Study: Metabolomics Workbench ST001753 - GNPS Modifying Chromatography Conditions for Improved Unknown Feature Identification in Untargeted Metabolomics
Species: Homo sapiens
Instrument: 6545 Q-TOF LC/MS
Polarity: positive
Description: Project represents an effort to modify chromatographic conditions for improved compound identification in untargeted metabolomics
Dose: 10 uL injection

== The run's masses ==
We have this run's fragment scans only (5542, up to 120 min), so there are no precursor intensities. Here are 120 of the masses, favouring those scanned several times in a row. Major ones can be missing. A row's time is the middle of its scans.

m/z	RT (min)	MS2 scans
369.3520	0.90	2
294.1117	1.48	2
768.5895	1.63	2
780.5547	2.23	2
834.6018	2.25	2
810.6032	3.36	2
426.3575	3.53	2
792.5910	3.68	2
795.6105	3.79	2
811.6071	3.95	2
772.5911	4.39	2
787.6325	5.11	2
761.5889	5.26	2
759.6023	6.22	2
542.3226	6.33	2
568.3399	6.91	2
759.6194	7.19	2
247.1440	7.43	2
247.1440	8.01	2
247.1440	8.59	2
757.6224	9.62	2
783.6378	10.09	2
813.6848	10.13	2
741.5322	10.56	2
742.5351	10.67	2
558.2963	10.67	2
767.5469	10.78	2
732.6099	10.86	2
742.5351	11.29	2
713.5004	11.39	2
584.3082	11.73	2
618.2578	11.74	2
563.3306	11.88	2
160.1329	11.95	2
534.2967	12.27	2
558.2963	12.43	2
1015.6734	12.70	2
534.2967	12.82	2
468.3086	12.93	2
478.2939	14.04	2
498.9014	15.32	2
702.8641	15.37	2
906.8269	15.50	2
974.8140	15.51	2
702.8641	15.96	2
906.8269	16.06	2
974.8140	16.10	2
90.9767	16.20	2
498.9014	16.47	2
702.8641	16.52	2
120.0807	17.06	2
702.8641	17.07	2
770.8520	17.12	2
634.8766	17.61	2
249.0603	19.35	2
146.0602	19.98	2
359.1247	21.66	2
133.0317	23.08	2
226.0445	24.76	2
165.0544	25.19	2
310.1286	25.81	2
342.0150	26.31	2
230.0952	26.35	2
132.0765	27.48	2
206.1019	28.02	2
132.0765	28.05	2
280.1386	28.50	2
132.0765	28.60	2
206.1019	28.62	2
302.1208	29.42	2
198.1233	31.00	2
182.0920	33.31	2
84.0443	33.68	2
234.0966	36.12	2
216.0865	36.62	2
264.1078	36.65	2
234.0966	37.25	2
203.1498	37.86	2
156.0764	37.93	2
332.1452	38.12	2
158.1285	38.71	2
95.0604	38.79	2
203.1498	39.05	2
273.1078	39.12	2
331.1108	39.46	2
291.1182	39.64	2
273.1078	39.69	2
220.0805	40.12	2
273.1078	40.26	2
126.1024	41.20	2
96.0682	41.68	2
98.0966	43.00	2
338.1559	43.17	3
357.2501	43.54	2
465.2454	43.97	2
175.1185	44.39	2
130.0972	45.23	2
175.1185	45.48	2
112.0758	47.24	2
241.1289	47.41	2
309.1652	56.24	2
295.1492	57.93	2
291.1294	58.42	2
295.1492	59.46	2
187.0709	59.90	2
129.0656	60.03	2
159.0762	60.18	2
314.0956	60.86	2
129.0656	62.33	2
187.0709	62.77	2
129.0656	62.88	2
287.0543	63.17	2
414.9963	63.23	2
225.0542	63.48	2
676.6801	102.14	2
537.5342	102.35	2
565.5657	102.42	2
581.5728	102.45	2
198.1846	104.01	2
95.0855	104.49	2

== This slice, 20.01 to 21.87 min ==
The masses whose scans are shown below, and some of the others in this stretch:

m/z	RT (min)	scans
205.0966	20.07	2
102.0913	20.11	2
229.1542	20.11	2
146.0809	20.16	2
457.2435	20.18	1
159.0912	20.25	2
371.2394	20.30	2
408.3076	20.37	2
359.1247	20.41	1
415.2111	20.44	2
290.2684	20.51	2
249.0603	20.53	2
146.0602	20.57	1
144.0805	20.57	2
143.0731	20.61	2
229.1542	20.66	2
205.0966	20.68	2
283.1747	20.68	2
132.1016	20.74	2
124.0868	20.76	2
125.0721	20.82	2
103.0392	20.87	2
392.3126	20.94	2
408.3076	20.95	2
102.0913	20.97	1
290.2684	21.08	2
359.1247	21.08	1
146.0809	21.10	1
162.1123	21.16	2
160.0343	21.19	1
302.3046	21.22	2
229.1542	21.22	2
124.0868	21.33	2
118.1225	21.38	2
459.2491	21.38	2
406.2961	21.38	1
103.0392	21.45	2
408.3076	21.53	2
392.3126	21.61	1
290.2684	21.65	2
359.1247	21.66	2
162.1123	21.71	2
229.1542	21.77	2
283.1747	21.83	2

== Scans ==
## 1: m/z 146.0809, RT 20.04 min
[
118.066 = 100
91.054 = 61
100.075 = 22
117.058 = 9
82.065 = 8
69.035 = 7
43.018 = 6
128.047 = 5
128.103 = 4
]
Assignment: Best ion formula, uncertain: C6H12NO3+. The call may need more than this one scan. Much of the strong signal is not assigned to this ion.

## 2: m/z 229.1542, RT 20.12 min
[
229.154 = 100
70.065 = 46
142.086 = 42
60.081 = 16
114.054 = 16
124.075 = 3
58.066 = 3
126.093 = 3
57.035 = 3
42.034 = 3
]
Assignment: [M]+ of C11H21N2O3; best candidate, uncertain: Tmap, CC(C(=O)N1CCCC1C(=O)[O-])[N+](C)(C)C.
Assigned peaks:
  229.154 = C11H21N2O3+ precursor
  142.086 = C7H12NO2+
  126.093 = C7H12NO+
  124.075 = C7H10NO+
  114.054 = C5H8NO2+
  70.065 = C4H8N+
  60.081 = C3H10N+
  58.066 = C3H8N+
  57.035 = C3H5O+
  42.034 = C2H4N+
Possible structures for C11H20N2O3 [M]+ (probability):
  Tmap, CC(C(=O)N1CCCC1C(=O)[O-])[N+](C)(C)C 69%
  something else 31%

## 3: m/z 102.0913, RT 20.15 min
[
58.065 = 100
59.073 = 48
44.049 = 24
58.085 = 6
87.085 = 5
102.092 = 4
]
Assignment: [M]+ of C5H12NO; probably Glycine betaine aldehyde, C[N+](C)(C)CC=O or a near isomer.
Assigned peaks:
  102.092 = C5H12NO+ precursor
  58.065 = C3H8N+
  44.049 = C2H6N+
Possible structures for C5H12NO [M]+ (probability):
  Glycine betaine aldehyde, C[N+](C)(C)CC=O 46%
  something else 54%

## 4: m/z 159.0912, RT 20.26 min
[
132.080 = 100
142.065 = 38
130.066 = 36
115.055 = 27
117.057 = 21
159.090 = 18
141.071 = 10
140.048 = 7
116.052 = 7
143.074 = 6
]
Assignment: C10H11N2+; most likely C10H10N2 as [M+H]+. No structure assigned.
Assigned peaks:
  159.090 = C10H11N2+ precursor
  142.065 = C10H8N+
  132.080 = C9H10N+
  130.066 = C9H8N+
  115.055 = C9H7+
Possible structures for C10H10N2 [M+H]+ (probability):
  1,2,3,4-tetrahydropyrrolo[2,3-b]indole, c1ccc2c3c([nH]c2c1)NCC3 15%
  something else 85%

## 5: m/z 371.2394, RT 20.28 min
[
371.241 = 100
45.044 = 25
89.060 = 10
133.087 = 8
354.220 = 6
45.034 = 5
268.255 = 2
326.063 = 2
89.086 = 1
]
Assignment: Low-mass fragments fit 89.060 C4H9O2+, 45.034 C2H5O+.

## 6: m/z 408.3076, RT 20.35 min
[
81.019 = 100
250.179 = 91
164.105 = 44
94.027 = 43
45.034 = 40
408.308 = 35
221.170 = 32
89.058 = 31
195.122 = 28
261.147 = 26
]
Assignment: Low-mass fragments fit 89.058 C4H9O2+, 45.034 C2H5O+.

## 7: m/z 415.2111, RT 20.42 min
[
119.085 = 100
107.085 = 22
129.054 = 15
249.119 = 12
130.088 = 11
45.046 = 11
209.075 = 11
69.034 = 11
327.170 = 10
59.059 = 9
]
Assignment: Best ion formula, uncertain: C22H32NaO6+.
Assigned peaks:
  129.054 = C6H9O3+
  119.085 = C9H11+
  107.085 = C8H11+
  69.034 = C4H5O+

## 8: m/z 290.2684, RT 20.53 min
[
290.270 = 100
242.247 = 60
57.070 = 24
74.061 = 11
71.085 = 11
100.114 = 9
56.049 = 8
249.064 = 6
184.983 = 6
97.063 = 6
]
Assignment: C16H36NO3+; most likely C16H35NO3 as [M+H]+. No structure assigned.
Assigned peaks:
  290.270 = C16H36NO3+ precursor
  242.247 = C15H32NO+
  74.061 = C3H8NO+
  71.085 = C5H11+
  57.070 = C4H9+
  56.049 = C3H6N+

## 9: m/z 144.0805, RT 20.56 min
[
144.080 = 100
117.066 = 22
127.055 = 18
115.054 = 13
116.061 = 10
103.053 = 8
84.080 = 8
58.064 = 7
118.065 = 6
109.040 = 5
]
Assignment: Composition C10H10N+; not identified further.
Assigned peaks:
  144.080 = C10H10N+ precursor
  127.055 = C10H7+
  118.065 = C8H8N+
  115.054 = C9H7+
  103.053 = C8H7+

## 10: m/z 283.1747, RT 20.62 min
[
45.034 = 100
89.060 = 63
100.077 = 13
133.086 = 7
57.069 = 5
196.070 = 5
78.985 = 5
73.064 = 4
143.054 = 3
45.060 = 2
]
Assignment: [M+H]+ of C12H26O7; best candidate, uncertain: Hexaethylene glycol, OCCOCCOCCOCCOCCOCCO. Likely class: Organooxygen compounds.
Assigned peaks:
  133.086 = C6H13O3+
  89.060 = C4H9O2+
  73.064 = C4H9O+
  57.069 = C4H9+
  45.034 = C2H5O+
Possible structures for C12H26O7 [M+H]+ (probability):
  Hexaethylene glycol, OCCOCCOCCOCCOCCOCCO 67%
  something else 33%

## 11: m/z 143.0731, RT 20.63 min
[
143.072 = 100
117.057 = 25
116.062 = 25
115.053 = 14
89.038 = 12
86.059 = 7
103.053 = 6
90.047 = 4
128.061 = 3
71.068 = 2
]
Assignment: Neutral losses: HCN to 116.062.

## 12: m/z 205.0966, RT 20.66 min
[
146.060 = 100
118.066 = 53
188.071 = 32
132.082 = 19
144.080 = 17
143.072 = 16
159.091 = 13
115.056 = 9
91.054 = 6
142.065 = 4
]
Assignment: C11H12N2O2, seen as [M+H]+. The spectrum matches Tryptophan, NC(Cc1c[nH]c2ccccc12)C(=O)O (MSI level 2).
Assigned peaks:
  188.071 = C11H10NO2+
  159.091 = C10H11N2+ tryptophan immonium
  146.060 = C9H8NO+
  144.080 = C10H10N+
  142.065 = C10H8N+
  132.082 = C9H10N+ from *Cc1c[nH]c2ccccc12
  118.066 = C8H8N+ from *c1c[nH]c2ccccc12
  91.054 = C7H7+

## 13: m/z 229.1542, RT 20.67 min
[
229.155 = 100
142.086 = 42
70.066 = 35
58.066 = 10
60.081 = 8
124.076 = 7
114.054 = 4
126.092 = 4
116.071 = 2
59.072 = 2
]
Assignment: [M]+ of C11H21N2O3; best candidate, uncertain: Tmap, CC(C(=O)N1CCCC1C(=O)[O-])[N+](C)(C)C.
Assigned peaks:
  229.155 = C11H21N2O3+ precursor
  142.086 = C7H12NO2+
  126.092 = C7H12NO+
  124.076 = C7H10NO+
  116.071 = C5H10NO2+
  114.054 = C5H8NO2+
  70.066 = C4H8N+
  60.081 = C3H10N+
  58.066 = C3H8N+
Possible structures for C11H20N2O3 [M]+ (probability):
  Tmap, CC(C(=O)N1CCCC1C(=O)[O-])[N+](C)(C)C 69%
  something else 31%

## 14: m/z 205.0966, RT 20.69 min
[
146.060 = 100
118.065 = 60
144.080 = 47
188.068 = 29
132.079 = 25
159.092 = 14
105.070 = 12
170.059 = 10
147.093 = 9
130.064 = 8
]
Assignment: [M+H]+ of Tryptophan (C11H12N2O2); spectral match. NC(Cc1c[nH]c2ccccc12)C(=O)O.
Assigned peaks:
  170.059 = C11H8NO+
  159.092 = C10H11N2+ tryptophan immonium
  146.060 = C9H8NO+
  144.080 = C10H10N+
  130.064 = C9H8N+ indolylmethyl (quinolinium)
  118.065 = C8H8N+ from *c1c[nH]c2ccccc12

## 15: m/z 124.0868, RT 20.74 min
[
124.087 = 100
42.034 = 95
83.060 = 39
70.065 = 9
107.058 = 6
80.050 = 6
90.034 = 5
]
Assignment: Composition C6H10N3+; not identified further.
Assigned peaks:
  124.087 = C6H10N3+ precursor
  83.060 = C4H7N2+
  80.050 = C5H6N+
  70.065 = C4H8N+
  42.034 = C2H4N+

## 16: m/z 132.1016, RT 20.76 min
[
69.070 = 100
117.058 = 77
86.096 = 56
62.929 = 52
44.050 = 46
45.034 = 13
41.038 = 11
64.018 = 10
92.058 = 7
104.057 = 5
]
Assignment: C6H14NO2+; most likely C6H13NO2 as [M+H]+. No structure assigned. Likely class: Carboxylic acids and derivatives.
Assigned peaks:
  86.096 = C5H12N+
  69.070 = C5H9+
  45.034 = C2H5O+
  44.050 = C2H6N+
  41.038 = C3H5+
Possible structures for C6H13NO2 [M+H]+ (probability):
  Isoleucine, CCC(C)C(N)C(=O)O 19%
  Leucine, CC(C)CC(N)C(=O)O 10%
  Norleucine, CCCCC(N)C(=O)O 3%
  something else 68%

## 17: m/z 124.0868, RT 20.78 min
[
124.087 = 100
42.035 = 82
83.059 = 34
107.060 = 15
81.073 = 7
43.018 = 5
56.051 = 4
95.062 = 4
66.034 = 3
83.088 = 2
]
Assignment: Composition C6H10N3+; not identified further.
Assigned peaks:
  124.087 = C6H10N3+ precursor
  107.060 = C6H7N2+
  83.059 = C4H7N2+
  42.035 = C2H4N+

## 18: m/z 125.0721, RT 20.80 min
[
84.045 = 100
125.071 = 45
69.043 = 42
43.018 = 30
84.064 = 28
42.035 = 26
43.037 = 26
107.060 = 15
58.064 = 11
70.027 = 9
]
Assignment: Best ion formula, uncertain: C6H9N2O+.
Assigned peaks:
  125.071 = C6H9N2O+ precursor
  107.060 = C6H7N2+
  84.045 = C4H6NO+
  58.064 = C3H8N+
  43.018 = C2H3O+
  42.035 = C2H4N+

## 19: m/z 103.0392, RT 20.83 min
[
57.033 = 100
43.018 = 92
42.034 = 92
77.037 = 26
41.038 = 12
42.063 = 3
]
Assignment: [M+H]+ of C4H6O3; best candidate, uncertain: Acetoacetic acid, CC(=O)CC(=O)O.
Assigned peaks:
  57.033 = C3H5O+
  43.018 = C2H3O+
  41.038 = C3H5+
Possible structures for C4H6O3 [M+H]+ (probability):
  Acetoacetic acid, CC(=O)CC(=O)O 55%
  something else 45%

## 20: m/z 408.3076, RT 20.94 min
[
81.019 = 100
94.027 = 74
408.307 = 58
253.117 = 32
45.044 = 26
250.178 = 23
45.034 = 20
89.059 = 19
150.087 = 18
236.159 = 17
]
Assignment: Low-mass fragments fit 89.059 C4H9O2+, 45.034 C2H5O+.

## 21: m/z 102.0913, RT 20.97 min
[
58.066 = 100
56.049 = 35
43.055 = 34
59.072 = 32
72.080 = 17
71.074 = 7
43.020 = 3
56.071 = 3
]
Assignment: Composition C5H12NO+; not identified further.
Assigned peaks:
  72.080 = C4H10N+
  58.066 = C3H8N+
  56.049 = C3H6N+
  43.055 = C3H7+

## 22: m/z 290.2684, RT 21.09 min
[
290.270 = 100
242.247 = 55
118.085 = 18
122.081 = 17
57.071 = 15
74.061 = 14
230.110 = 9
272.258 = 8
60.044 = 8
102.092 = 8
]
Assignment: [M+H]+ of C16H35NO3; a weak lead is N,N-bis(2-hydroxyethyl)dodecan-1-amine oxide, CCCCCCCCCCCC[N+]([O-])(CCO)CCO or something close to it. Likely class: Organonitrogen compounds.
Assigned peaks:
  290.270 = C16H36NO3+ precursor
  272.258 = C16H34NO2+
  242.247 = C15H32NO+
  122.081 = C4H12NO3+
  118.085 = C5H12NO2+
  102.092 = C5H12NO+
  74.061 = C3H8NO+
  60.044 = C2H6NO+
  57.071 = C4H9+

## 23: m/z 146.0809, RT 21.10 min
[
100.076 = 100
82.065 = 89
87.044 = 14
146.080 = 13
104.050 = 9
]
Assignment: C6H12NO3+; most likely C6H11NO3 as [M+H]+. No structure assigned.
Assigned peaks:
  146.080 = C6H12NO3+ precursor
  100.076 = C5H10NO+
  87.044 = C4H7O2+
  82.065 = C5H8N+
Possible structures for C6H11NO3 [M+H]+ (probability):
  O=C(O)C1CCC(O)CN1 6%
  N-butyrylglycine, CCCC(=O)NCC(=O)O 5%
  1-amino-3-hydroxy-2-methylcyclobutane-1-carboxylic acid, CC1C(O)CC1(N)C(=O)O 4%
  something else 85%

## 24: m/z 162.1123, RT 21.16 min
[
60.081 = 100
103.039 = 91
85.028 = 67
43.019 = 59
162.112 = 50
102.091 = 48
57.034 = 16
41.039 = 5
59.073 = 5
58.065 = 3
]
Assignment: Composition C7H16NO3+; not identified further.
Assigned peaks:
  162.112 = C7H16NO3+ precursor
  103.039 = C4H7O3+
  102.091 = C5H12NO+
  85.028 = C4H5O2+
  60.081 = C3H10N+
  57.034 = C3H5O+
  43.019 = C2H3O+
  41.039 = C3H5+

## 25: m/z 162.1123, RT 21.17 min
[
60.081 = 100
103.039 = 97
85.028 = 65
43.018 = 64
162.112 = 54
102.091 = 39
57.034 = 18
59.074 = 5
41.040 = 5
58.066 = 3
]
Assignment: Composition C7H16NO3+; not identified further.
Assigned peaks:
  162.112 = C7H16NO3+ precursor
  103.039 = C4H7O3+
  102.091 = C5H12NO+
  85.028 = C4H5O2+
  60.081 = C3H10N+
  57.034 = C3H5O+
  43.018 = C2H3O+
  41.040 = C3H5+

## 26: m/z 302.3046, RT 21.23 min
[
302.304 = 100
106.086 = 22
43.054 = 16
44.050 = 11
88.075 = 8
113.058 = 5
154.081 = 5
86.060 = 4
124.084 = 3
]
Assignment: Composition C18H40NO2+; not identified further. Likely class: Fatty Acyls.
Assigned peaks:
  302.304 = C18H40NO2+ precursor
  43.054 = C3H7+

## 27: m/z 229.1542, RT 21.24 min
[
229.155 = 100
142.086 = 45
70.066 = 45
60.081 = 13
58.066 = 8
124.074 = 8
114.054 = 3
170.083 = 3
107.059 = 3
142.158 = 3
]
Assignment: Likely Tmap, CC(C(=O)N1CCCC1C(=O)[O-])[N+](C)(C)C (C11H21N2O3, [M]+).
Assigned peaks:
  229.155 = C11H21N2O3+ precursor
  142.158 = C9H20N+
  142.086 = C7H12NO2+
  124.074 = C7H10NO+
  114.054 = C5H8NO2+
  107.059 = C6H7N2+
  70.066 = C4H8N+ pyrrolinium (proline/pyrrolidine immonium)
  60.081 = C3H10N+ protonated trimethylamine
  58.066 = C3H8N+
Possible structures for C11H20N2O3 [M]+ (probability):
  Tmap, CC(C(=O)N1CCCC1C(=O)[O-])[N+](C)(C)C 70%
  something else 30%

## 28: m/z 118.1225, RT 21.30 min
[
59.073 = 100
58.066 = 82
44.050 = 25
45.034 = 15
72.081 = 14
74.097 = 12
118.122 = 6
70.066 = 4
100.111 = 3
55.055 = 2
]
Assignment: Likely N,N-Diethylethanolamine, CCN(CC)CCO (C6H15NO, [M+H]+). Likely class: Organonitrogen compounds.
Assigned peaks:
  118.122 = C6H16NO+ precursor
  74.097 = C4H12N+
  72.081 = C4H10N+
  70.066 = C4H8N+
  58.066 = C3H8N+
  45.034 = C2H5O+
  44.050 = C2H6N+
Possible structures for C6H15NO [M+H]+ (probability):
  N,N-Diethylethanolamine, CCN(CC)CCO 80%
  something else 20%

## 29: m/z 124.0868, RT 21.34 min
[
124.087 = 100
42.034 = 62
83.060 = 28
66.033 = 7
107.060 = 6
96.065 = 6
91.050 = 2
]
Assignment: Composition C6H10N3+; not identified further.
Assigned peaks:
  124.087 = C6H10N3+ precursor
  107.060 = C6H7N2+
  83.060 = C4H7N2+
  66.033 = C4H4N+
  42.034 = C2H4N+

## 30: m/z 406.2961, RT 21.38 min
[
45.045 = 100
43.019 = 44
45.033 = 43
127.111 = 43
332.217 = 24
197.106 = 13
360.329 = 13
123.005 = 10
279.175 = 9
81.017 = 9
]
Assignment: Low-mass fragments fit 45.033 C2H5O+, 43.019 C2H3O+.

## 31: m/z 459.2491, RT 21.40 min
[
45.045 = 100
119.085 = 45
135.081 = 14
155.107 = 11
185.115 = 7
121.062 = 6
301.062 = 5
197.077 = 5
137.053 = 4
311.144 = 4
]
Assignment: Low-mass fragments fit 155.107 C9H15O2+, 135.081 C9H11O+.

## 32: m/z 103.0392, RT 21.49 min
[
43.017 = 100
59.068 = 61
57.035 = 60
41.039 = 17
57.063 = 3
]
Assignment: C4H7O3+; most likely C4H6O3 as [M+H]+. No structure assigned.
Assigned peaks:
  57.035 = C3H5O+
  43.017 = C2H3O+
  41.039 = C3H5+
Possible structures for C4H6O3 [M+H]+ (probability):
  Acetoacetic acid, CC(=O)CC(=O)O 12%
  2-Oxobutyric acid, CCC(=O)C(=O)O 7%
  something else 81%

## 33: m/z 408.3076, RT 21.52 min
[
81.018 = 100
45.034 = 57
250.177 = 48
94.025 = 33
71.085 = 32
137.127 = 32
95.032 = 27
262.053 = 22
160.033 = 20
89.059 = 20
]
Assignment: Low-mass fragments fit 89.059 C4H9O2+, 71.085 C5H11+, 45.034 C2H5O+.

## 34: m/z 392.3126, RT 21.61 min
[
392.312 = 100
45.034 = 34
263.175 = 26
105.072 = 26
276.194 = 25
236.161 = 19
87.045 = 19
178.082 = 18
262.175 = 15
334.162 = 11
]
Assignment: Low-mass fragments fit 87.045 C4H7O2+, 45.034 C2H5O+.

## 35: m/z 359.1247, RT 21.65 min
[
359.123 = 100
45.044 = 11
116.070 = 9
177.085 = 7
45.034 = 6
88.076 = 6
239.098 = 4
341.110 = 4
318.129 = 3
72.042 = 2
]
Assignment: Low-mass fragments fit 116.070 C5H10NO2+, 88.076 C4H10NO+, 45.034 C2H5O+.

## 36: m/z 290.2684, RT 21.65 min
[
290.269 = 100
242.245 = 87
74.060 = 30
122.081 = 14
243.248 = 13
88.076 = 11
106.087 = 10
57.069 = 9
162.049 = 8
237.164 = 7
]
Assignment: Composition C16H36NO3+; not identified further. A better scan would help confirm this.

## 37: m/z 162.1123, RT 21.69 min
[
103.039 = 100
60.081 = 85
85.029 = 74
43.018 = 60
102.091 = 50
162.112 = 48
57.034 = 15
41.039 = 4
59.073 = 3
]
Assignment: Composition C7H16NO3+; not identified further.
Assigned peaks:
  162.112 = C7H16NO3+ precursor
  103.039 = C4H7O3+
  102.091 = C5H12NO+
  85.029 = C4H5O2+
  60.081 = C3H10N+
  57.034 = C3H5O+
  43.018 = C2H3O+
  41.039 = C3H5+

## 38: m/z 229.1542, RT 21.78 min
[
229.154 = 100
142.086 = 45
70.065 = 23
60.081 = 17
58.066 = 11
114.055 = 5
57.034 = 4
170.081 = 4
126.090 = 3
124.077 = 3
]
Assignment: [M]+ of C11H21N2O3; best candidate, uncertain: Tmap, CC(C(=O)N1CCCC1C(=O)[O-])[N+](C)(C)C. Likely class: Carboxylic acids and derivatives.
Assigned peaks:
  229.154 = C11H21N2O3+ precursor
  170.081 = C8H12NO3+
  142.086 = C7H12NO2+
  126.090 = C7H12NO+
  114.055 = C5H8NO2+
  70.065 = C4H8N+
  60.081 = C3H10N+
  58.066 = C3H8N+
  57.034 = C3H5O+
Possible structures for C11H20N2O3 [M]+ (probability):
  Tmap, CC(C(=O)N1CCCC1C(=O)[O-])[N+](C)(C)C 69%
  something else 31%

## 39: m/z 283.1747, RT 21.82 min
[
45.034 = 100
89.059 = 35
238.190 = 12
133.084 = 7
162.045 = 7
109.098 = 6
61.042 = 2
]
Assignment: [M+H]+ of C12H26O7; best candidate, uncertain: Hexaethylene glycol, OCCOCCOCCOCCOCCOCCO. Likely class: Organooxygen compounds.
Assigned peaks:
  89.059 = C4H9O2+
  45.034 = C2H5O+
Possible structures for C12H26O7 [M+H]+ (probability):
  Hexaethylene glycol, OCCOCCOCCOCCOCCOCCO 68%
  something else 32%

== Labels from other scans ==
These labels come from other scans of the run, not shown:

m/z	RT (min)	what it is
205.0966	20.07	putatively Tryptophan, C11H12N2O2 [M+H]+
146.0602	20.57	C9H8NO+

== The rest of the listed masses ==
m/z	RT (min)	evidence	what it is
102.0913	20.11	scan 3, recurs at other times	likely Glycine betaine aldehyde or an isomer, C5H12NO [M]+ (perhaps background, or a peak's tail)
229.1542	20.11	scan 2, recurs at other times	tentatively Tmap, C11H21N2O3 [M]+ (perhaps background, or a peak's tail)
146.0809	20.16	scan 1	tentatively C6H12NO3+ (the spectrum may be mixed)
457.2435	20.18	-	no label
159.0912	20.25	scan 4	probably C10H10N2 [M+H]+
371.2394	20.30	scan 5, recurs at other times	no label (perhaps background, or a peak's tail)
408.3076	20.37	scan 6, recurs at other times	no label (perhaps background, or a peak's tail)
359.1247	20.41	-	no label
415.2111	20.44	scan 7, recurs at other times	tentatively C22H32NaO6+ (perhaps background, or a peak's tail)
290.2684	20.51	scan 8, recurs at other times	probably C16H35NO3 [M+H]+ (perhaps background, or a peak's tail)
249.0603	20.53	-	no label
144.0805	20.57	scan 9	C10H10N+
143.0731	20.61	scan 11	no label
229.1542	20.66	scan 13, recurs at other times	tentatively Tmap, C11H21N2O3 [M]+ (perhaps background, or a peak's tail)
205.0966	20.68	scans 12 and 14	putatively Tryptophan, C11H12N2O2 [M+H]+
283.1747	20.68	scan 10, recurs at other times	tentatively Hexaethylene glycol, C12H26O7 [M+H]+, usually a lab contaminant (perhaps background, or a peak's tail)
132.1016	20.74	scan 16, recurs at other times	probably C6H13NO2 [M+H]+ (perhaps background, or a peak's tail)
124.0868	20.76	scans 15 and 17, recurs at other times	C6H10N3+ (perhaps background, or a peak's tail)
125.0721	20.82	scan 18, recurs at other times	tentatively C6H9N2O+ (perhaps background, or a peak's tail)
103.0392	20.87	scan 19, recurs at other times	tentatively Acetoacetic acid, C4H6O3 [M+H]+ (perhaps background, or a peak's tail)
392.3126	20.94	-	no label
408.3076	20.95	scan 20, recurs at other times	no label (perhaps background, or a peak's tail)
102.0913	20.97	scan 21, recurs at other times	C5H12NO+ (perhaps background, or a peak's tail)
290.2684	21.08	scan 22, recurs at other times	tentatively N,N-bis(2-hydroxyethyl)dodecan-1-amine oxide or an isomer, C16H35NO3 [M+H]+, usually a lab contaminant (perhaps background, or a peak's tail)
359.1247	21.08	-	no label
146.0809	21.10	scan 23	probably C6H11NO3 [M+H]+
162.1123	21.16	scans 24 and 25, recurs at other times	C7H16NO3+ (perhaps background, or a peak's tail)
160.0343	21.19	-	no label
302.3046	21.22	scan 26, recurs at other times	C18H40NO2+ (perhaps background, or a peak's tail)
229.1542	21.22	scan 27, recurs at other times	likely Tmap, C11H21N2O3 [M]+ (perhaps background, or a peak's tail)
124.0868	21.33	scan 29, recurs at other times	C6H10N3+ (perhaps background, or a peak's tail)
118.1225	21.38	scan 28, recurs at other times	likely N,N-Diethylethanolamine, C6H15NO [M+H]+, usually a lab contaminant (perhaps background, or a peak's tail)
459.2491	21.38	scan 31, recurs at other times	no label (perhaps background, or a peak's tail)
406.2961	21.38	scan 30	no label
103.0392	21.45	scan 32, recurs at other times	probably C4H6O3 [M+H]+ (perhaps background, or a peak's tail)
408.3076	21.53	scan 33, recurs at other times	no label (perhaps background, or a peak's tail)
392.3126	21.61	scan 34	no label
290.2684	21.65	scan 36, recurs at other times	probably C16H36NO3+ (perhaps background, or a peak's tail)
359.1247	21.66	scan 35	no label
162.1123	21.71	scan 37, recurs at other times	C7H16NO3+ (perhaps background, or a peak's tail)
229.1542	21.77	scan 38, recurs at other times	tentatively Tmap, C11H21N2O3 [M]+ (perhaps background, or a peak's tail)
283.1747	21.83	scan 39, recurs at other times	tentatively Hexaethylene glycol, C12H26O7 [M+H]+, usually a lab contaminant (perhaps background, or a peak's tail)